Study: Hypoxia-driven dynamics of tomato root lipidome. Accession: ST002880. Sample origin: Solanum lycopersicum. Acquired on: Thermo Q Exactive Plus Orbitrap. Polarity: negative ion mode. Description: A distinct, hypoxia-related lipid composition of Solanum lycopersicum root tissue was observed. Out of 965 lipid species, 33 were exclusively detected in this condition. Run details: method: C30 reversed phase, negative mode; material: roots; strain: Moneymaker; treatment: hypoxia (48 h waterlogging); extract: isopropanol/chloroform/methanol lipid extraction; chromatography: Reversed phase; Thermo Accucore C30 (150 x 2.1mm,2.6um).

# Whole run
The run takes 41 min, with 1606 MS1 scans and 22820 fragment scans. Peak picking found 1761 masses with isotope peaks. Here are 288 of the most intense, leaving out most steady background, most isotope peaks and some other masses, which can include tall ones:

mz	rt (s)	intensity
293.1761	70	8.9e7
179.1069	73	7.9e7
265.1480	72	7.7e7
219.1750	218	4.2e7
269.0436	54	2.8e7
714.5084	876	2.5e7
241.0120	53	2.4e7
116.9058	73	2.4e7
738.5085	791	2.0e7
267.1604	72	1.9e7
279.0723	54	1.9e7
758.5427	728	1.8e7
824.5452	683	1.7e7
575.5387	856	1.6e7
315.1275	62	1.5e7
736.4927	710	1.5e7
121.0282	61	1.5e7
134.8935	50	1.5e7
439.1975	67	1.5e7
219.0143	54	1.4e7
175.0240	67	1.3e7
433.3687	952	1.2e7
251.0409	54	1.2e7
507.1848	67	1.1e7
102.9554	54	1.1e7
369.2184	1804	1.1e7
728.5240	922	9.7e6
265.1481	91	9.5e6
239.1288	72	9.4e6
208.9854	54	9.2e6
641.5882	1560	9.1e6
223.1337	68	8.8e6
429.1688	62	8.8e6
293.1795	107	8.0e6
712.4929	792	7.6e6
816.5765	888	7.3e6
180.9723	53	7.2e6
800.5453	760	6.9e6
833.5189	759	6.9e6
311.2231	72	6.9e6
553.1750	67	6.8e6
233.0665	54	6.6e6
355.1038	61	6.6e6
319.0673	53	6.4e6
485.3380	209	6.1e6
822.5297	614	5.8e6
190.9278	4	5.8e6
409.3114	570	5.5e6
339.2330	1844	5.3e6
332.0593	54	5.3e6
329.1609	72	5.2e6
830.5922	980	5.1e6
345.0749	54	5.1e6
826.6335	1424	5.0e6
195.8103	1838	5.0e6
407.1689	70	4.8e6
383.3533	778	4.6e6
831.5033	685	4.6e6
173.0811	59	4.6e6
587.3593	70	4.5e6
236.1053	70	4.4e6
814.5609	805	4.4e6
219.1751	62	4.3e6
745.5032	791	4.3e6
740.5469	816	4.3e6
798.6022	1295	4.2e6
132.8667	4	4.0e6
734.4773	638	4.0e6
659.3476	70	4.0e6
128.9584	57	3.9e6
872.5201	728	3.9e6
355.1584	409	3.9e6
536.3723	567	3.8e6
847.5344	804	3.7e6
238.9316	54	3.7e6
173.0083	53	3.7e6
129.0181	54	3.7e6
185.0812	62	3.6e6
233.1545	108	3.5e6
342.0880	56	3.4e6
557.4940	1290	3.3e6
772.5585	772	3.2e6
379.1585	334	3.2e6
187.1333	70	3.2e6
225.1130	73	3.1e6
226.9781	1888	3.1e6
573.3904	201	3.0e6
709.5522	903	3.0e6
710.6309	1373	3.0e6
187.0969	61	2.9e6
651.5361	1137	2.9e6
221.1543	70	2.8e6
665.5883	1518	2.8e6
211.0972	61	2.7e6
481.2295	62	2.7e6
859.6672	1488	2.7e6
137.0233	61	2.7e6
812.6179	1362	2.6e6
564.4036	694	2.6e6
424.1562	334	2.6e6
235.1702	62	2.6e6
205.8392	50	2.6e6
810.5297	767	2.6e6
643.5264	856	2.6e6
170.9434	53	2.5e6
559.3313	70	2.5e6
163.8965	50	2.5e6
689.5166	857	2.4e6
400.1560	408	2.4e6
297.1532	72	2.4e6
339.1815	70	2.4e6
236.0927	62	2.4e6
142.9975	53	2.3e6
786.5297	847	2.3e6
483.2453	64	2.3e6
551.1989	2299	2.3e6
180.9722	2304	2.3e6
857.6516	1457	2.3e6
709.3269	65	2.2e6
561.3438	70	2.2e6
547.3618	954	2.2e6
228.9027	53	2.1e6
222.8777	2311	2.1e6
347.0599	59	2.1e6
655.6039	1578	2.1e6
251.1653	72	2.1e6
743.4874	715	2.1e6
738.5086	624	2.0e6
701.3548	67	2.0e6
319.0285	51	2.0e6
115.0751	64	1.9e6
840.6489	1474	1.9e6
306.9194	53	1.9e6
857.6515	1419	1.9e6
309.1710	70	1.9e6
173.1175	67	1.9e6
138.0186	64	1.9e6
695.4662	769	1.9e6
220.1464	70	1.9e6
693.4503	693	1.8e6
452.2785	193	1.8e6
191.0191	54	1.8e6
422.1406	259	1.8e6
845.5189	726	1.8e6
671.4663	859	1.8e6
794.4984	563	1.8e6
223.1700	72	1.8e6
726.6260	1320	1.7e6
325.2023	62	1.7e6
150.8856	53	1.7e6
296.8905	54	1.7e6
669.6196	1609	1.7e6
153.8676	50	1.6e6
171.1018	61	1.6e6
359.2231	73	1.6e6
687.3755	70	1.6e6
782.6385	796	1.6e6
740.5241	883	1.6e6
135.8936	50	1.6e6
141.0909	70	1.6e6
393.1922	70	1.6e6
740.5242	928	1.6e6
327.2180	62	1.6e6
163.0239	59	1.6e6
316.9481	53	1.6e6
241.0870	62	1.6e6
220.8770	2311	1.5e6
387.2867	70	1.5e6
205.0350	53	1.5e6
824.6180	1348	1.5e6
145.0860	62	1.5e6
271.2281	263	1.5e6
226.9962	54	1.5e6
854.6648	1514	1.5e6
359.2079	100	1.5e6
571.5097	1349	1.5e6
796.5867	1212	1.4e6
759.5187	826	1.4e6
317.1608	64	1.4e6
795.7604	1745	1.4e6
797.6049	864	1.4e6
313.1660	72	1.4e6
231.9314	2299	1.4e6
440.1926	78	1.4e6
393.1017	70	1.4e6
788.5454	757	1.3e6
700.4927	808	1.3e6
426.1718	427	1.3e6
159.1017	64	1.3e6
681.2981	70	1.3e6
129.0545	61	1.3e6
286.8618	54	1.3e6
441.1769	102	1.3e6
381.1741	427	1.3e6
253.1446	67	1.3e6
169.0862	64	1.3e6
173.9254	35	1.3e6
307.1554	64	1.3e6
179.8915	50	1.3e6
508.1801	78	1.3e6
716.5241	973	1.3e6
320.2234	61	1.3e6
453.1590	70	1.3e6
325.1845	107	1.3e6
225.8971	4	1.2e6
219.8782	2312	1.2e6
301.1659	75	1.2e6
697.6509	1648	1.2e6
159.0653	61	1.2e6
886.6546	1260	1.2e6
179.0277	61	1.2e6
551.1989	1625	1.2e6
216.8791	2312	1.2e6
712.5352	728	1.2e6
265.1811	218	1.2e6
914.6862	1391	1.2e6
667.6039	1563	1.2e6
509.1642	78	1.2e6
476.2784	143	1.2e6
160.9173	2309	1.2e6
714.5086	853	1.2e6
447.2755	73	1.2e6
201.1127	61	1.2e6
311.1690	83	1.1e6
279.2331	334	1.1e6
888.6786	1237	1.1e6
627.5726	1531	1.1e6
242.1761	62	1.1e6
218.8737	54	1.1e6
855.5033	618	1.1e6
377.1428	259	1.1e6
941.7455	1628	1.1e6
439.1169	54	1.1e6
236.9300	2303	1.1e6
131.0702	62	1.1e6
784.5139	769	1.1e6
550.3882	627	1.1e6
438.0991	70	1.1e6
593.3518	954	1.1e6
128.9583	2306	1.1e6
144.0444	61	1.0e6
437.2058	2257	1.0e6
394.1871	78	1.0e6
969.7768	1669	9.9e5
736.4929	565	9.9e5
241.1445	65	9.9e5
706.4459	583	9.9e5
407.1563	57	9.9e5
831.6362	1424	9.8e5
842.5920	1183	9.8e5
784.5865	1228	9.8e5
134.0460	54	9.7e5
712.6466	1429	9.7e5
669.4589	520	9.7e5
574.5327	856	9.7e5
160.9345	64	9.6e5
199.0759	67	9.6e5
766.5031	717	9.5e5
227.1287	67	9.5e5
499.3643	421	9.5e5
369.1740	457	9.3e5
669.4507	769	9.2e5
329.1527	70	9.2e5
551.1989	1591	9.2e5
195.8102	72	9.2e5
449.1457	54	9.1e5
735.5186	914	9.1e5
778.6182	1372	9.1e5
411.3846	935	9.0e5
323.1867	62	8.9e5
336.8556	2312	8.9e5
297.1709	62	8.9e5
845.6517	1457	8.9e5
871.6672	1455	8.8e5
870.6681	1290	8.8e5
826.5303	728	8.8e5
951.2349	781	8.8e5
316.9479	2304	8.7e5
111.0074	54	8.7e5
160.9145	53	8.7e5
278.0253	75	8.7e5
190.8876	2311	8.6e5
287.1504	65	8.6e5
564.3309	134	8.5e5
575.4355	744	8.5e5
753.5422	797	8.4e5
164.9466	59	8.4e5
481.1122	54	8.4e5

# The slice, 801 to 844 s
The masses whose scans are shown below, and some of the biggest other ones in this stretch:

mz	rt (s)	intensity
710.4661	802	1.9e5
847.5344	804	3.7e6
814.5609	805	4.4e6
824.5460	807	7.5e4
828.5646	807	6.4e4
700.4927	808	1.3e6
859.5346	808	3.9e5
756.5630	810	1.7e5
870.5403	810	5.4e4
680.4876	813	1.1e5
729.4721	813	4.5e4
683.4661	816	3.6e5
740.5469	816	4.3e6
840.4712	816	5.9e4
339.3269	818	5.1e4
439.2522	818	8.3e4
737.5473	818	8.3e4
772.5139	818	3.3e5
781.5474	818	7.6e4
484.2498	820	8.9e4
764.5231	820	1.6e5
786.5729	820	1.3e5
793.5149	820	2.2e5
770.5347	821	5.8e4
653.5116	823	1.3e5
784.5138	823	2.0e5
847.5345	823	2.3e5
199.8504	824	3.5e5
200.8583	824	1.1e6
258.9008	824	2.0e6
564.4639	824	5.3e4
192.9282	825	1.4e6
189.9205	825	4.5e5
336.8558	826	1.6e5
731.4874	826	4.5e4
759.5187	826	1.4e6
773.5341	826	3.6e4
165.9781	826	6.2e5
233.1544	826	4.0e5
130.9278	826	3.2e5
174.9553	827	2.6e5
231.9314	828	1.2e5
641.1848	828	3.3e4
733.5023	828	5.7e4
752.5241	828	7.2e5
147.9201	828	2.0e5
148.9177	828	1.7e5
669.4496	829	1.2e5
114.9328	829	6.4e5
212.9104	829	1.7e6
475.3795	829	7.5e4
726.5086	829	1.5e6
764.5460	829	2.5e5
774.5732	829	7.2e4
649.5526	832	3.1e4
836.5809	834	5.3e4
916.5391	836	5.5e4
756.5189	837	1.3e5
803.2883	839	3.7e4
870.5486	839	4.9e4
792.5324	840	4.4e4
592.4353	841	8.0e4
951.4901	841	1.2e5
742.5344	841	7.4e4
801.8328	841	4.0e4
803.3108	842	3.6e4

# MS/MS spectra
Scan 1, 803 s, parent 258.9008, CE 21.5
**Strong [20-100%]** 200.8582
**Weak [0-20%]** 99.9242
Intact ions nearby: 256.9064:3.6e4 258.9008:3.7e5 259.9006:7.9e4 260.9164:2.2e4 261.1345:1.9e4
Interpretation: Reads as inorganic or metal-containing ion. A better scan would help confirm this.

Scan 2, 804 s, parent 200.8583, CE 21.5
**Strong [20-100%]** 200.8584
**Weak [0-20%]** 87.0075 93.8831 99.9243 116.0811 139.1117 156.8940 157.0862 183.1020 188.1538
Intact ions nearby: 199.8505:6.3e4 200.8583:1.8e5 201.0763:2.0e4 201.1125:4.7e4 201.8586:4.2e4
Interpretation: Reads as inorganic or metal-containing ion.

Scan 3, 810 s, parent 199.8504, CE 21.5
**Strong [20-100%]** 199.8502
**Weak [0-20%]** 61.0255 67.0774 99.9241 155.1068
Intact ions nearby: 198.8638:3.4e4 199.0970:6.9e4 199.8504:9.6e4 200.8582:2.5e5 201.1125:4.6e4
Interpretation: Reads as inorganic or metal-containing ion. A better scan would help confirm this.

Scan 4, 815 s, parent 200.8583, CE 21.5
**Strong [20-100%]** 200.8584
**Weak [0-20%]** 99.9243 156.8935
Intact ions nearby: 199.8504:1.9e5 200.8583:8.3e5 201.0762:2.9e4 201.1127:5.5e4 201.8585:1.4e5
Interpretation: Reads as inorganic or metal-containing ion. A better scan would help confirm this.

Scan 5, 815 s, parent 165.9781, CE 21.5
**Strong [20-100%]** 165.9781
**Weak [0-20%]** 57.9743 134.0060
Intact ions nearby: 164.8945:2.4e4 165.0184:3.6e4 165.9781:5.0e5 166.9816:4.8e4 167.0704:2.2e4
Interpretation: Reads as inorganic or metal-containing ion. A better scan would help confirm this.

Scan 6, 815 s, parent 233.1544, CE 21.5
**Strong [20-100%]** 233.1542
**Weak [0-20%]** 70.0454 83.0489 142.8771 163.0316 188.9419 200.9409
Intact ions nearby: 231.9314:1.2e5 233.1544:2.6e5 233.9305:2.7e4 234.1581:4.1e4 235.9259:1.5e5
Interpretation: Ion formula probably C15H21O2-. A better scan would help confirm this.

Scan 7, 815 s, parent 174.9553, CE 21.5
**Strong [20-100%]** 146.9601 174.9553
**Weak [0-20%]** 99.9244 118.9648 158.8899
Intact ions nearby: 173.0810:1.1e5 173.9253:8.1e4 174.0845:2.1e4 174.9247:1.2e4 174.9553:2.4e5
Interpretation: Reads as inorganic or metal-containing ion.

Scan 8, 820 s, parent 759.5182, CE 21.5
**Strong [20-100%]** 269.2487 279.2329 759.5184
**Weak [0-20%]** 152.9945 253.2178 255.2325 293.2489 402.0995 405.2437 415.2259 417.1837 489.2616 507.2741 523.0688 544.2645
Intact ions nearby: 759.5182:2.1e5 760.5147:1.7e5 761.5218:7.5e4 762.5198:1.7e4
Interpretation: The fragments point to phosphatidylglycerol (or its isomer BMP): PG 17:0_18:2, C41H77O10P, [M-H]-.
Annotated peaks: 759.5184: precursor | 507.2741: C24H44O9P- | 489.2616: C24H42O8P- | 415.2259: C21H36O6P- | 293.2489: C19H33O2- | 279.2329: C18H31O2- | 269.2487: C17H33O2- | 255.2325: C16H31O2- | 253.2178: C16H29O2-

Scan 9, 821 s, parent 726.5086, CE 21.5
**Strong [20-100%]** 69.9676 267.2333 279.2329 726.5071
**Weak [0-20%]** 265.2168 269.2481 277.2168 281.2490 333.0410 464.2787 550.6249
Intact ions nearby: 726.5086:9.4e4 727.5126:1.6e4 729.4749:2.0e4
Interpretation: Likely formula C40H74NO8P ([M-H]-, ion C40H73NO8P-). Likely class: Glycerophospholipids.
Annotated peaks: 726.5071: precursor | 464.2787: C22H43NO7P- | 281.2490: C18H33O2- | 279.2329: C18H31O2- | 277.2168: C18H29O2- | 269.2481: C17H33O2- | 267.2333: C17H31O2- | 265.2168: C17H29O2-

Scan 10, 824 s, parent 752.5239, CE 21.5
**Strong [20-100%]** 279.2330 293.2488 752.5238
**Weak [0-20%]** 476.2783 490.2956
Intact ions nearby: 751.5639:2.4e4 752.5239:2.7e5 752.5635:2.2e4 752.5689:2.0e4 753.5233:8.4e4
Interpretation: [M-H]- of PE 18:2_19:2, C42H76NO8P (rule-based lipid annotation).
Annotated peaks: 752.5238: precursor | 476.2783: C23H43NO7P- | 293.2488: C19H33O2- | 279.2330: C18H31O2-

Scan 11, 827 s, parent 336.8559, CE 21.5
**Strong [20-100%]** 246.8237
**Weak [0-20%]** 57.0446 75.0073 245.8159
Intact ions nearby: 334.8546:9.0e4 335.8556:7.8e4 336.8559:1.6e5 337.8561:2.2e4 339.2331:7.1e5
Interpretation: Reads as inorganic or metal-containing ion.

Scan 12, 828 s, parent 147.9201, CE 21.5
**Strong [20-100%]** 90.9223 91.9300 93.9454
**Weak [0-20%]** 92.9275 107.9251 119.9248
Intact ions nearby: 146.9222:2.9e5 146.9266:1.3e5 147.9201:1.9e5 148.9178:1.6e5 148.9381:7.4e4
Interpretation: Reads as inorganic or metal-containing ion.

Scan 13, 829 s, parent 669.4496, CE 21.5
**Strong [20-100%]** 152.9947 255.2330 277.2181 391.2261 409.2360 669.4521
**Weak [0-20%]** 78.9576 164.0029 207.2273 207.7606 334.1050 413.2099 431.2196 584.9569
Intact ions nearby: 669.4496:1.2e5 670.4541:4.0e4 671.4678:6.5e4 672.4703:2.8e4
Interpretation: Level 3: PA 16:0_18:3 | C37H67O8P | [M-H]-.
Annotated peaks: 669.4521: precursor | 431.2196: C21H36O7P- | 413.2099: C21H34O6P- | 409.2360: C19H38O7P- | 391.2261: C19H36O6P- | 277.2181: C18H29O2- | 255.2330: C16H31O2-

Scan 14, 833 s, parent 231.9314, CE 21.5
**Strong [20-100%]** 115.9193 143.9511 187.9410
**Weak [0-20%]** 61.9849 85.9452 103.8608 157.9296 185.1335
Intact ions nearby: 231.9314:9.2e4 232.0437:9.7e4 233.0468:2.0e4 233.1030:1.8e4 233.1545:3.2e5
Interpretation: Reads as inorganic or metal-containing ion. The spectrum may be mixed.

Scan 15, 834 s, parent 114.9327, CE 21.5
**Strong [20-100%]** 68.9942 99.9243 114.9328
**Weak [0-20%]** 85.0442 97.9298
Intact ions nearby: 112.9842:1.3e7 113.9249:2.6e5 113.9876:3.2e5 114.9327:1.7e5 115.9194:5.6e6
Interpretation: Reads as inorganic or metal-containing ion. A better scan would help confirm this.

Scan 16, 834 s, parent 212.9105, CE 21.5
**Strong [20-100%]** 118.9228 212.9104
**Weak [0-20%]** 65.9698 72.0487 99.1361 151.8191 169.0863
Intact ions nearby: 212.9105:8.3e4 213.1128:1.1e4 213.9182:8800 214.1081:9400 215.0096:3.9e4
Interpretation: Reads as inorganic or metal-containing ion.

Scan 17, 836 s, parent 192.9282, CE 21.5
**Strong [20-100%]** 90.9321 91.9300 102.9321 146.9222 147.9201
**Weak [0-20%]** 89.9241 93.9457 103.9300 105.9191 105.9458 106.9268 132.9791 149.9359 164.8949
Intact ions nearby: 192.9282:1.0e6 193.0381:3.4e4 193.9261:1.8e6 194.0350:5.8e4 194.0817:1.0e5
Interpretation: Reads as inorganic or metal-containing ion.

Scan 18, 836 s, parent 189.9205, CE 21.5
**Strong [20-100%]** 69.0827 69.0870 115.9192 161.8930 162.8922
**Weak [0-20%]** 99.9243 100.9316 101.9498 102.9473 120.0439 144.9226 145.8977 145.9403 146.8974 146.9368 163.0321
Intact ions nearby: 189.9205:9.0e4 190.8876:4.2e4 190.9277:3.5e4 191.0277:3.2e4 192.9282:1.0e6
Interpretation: Reads as inorganic or metal-containing ion. A better scan would help confirm this.

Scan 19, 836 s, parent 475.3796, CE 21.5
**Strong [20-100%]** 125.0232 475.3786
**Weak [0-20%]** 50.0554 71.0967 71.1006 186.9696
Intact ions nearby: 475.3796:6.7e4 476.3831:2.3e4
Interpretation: Ion formula probably C30H51O4-.

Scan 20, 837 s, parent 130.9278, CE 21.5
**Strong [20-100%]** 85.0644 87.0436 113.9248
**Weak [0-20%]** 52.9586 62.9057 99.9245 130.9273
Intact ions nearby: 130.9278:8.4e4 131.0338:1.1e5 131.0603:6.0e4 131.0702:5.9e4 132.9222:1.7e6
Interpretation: Reads as inorganic or metal-containing ion. The spectrum may be mixed.

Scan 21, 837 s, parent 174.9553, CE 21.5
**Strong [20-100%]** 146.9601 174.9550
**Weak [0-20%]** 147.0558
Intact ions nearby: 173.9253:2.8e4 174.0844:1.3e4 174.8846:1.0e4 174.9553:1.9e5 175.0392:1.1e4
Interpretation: Reads as inorganic or metal-containing ion.

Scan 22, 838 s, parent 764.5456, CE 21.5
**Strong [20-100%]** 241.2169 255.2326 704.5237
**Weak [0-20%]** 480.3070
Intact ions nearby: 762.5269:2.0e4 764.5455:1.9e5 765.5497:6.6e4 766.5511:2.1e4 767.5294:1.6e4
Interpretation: Fragments are those of a phosphatidylcholine. Mass fits PC 15:0_16:0, C39H78NO8P, as [M+HCOO]-.
Annotated peaks: 704.5237: C38H75NO8P- (C2H4O2 lost) | 255.2326: C16H31O2- | 241.2169: C15H29O2-

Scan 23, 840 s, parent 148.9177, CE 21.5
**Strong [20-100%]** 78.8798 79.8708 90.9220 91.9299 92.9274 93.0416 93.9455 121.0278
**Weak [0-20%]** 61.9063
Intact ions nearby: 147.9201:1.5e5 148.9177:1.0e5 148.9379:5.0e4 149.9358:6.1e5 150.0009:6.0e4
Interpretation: Reads as inorganic or metal-containing ion.

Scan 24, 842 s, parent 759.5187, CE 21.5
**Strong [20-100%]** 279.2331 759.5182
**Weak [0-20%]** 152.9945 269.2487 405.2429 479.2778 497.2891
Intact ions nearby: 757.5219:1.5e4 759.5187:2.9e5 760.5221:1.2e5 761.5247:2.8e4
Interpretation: Level 3: PG 17:0_18:2 | C41H77O10P | [M-H]-.
Annotated peaks: 759.5182: precursor | 497.2891: C23H46O9P- | 279.2331: C18H31O2- | 269.2487: C17H33O2-

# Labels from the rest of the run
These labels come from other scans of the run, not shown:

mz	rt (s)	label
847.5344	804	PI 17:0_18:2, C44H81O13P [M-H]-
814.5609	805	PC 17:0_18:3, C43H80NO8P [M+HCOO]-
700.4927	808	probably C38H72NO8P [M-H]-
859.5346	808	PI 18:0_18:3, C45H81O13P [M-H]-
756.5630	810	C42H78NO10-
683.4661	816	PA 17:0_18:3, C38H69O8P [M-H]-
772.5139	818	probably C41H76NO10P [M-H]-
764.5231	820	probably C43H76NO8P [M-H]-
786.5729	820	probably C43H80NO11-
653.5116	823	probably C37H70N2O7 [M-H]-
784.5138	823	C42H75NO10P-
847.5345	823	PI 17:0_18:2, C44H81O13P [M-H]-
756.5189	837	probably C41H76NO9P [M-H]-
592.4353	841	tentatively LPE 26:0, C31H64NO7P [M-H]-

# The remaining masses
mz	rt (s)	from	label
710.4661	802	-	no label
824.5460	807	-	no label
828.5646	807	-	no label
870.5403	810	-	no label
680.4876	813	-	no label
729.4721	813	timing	probably [M+HCOO]- of the molecule that gives 683.4661 (PA 17:0_18:3)
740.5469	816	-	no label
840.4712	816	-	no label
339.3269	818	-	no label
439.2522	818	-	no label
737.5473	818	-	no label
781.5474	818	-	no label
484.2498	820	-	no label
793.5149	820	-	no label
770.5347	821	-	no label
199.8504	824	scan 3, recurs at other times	probably an inorganic or metal-containing ion (perhaps background, or a peak's tail)
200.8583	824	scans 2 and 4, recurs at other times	probably an inorganic or metal-containing ion (perhaps background, or a peak's tail)
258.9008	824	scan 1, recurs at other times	probably an inorganic or metal-containing ion (perhaps background, or a peak's tail)
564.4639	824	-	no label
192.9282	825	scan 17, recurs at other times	probably an inorganic or metal-containing ion (perhaps background, or a peak's tail)
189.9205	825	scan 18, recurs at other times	probably an inorganic or metal-containing ion (perhaps background, or a peak's tail)
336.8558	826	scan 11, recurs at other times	probably an inorganic or metal-containing ion (perhaps background, or a peak's tail)
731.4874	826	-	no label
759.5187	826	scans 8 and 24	PG 17:0_18:2 or its isomer BMP, C41H77O10P [M-H]-
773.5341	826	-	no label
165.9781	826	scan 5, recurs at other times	probably an inorganic or metal-containing ion (perhaps background, or a peak's tail)
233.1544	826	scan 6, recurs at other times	tentatively C15H21O2- (perhaps background, or a peak's tail)
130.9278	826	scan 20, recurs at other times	probably an inorganic or metal-containing ion (perhaps background, or a peak's tail)
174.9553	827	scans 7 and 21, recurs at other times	probably an inorganic or metal-containing ion (perhaps background, or a peak's tail)
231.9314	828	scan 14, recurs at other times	probably an inorganic or metal-containing ion (perhaps background, or a peak's tail)
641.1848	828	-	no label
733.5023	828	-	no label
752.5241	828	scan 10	PE 18:2_19:2, C42H76NO8P [M-H]-
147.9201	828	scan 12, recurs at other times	probably an inorganic or metal-containing ion (perhaps background, or a peak's tail)
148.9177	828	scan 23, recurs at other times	probably an inorganic or metal-containing ion (perhaps background, or a peak's tail)
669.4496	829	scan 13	PA 16:0_18:3, C37H67O8P [M-H]-
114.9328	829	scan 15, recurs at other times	probably an inorganic or metal-containing ion (perhaps background, or a peak's tail)
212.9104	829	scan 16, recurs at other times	probably an inorganic or metal-containing ion (perhaps background, or a peak's tail)
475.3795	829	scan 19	tentatively C30H51O4-
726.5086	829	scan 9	probably C40H74NO8P [M-H]-
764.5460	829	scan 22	PC 15:0_16:0, C39H78NO8P [M+HCOO]-
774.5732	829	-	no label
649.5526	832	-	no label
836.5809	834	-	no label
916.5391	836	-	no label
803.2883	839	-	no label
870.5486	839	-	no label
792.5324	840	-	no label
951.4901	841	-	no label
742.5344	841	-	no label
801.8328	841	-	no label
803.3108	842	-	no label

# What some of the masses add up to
- At 816 s, 2 masses probably come from one molecule, PA 17:0_18:3 (C38H69O8P): 683.4661 [M-H]- and 729.4721 [M+HCOO]-.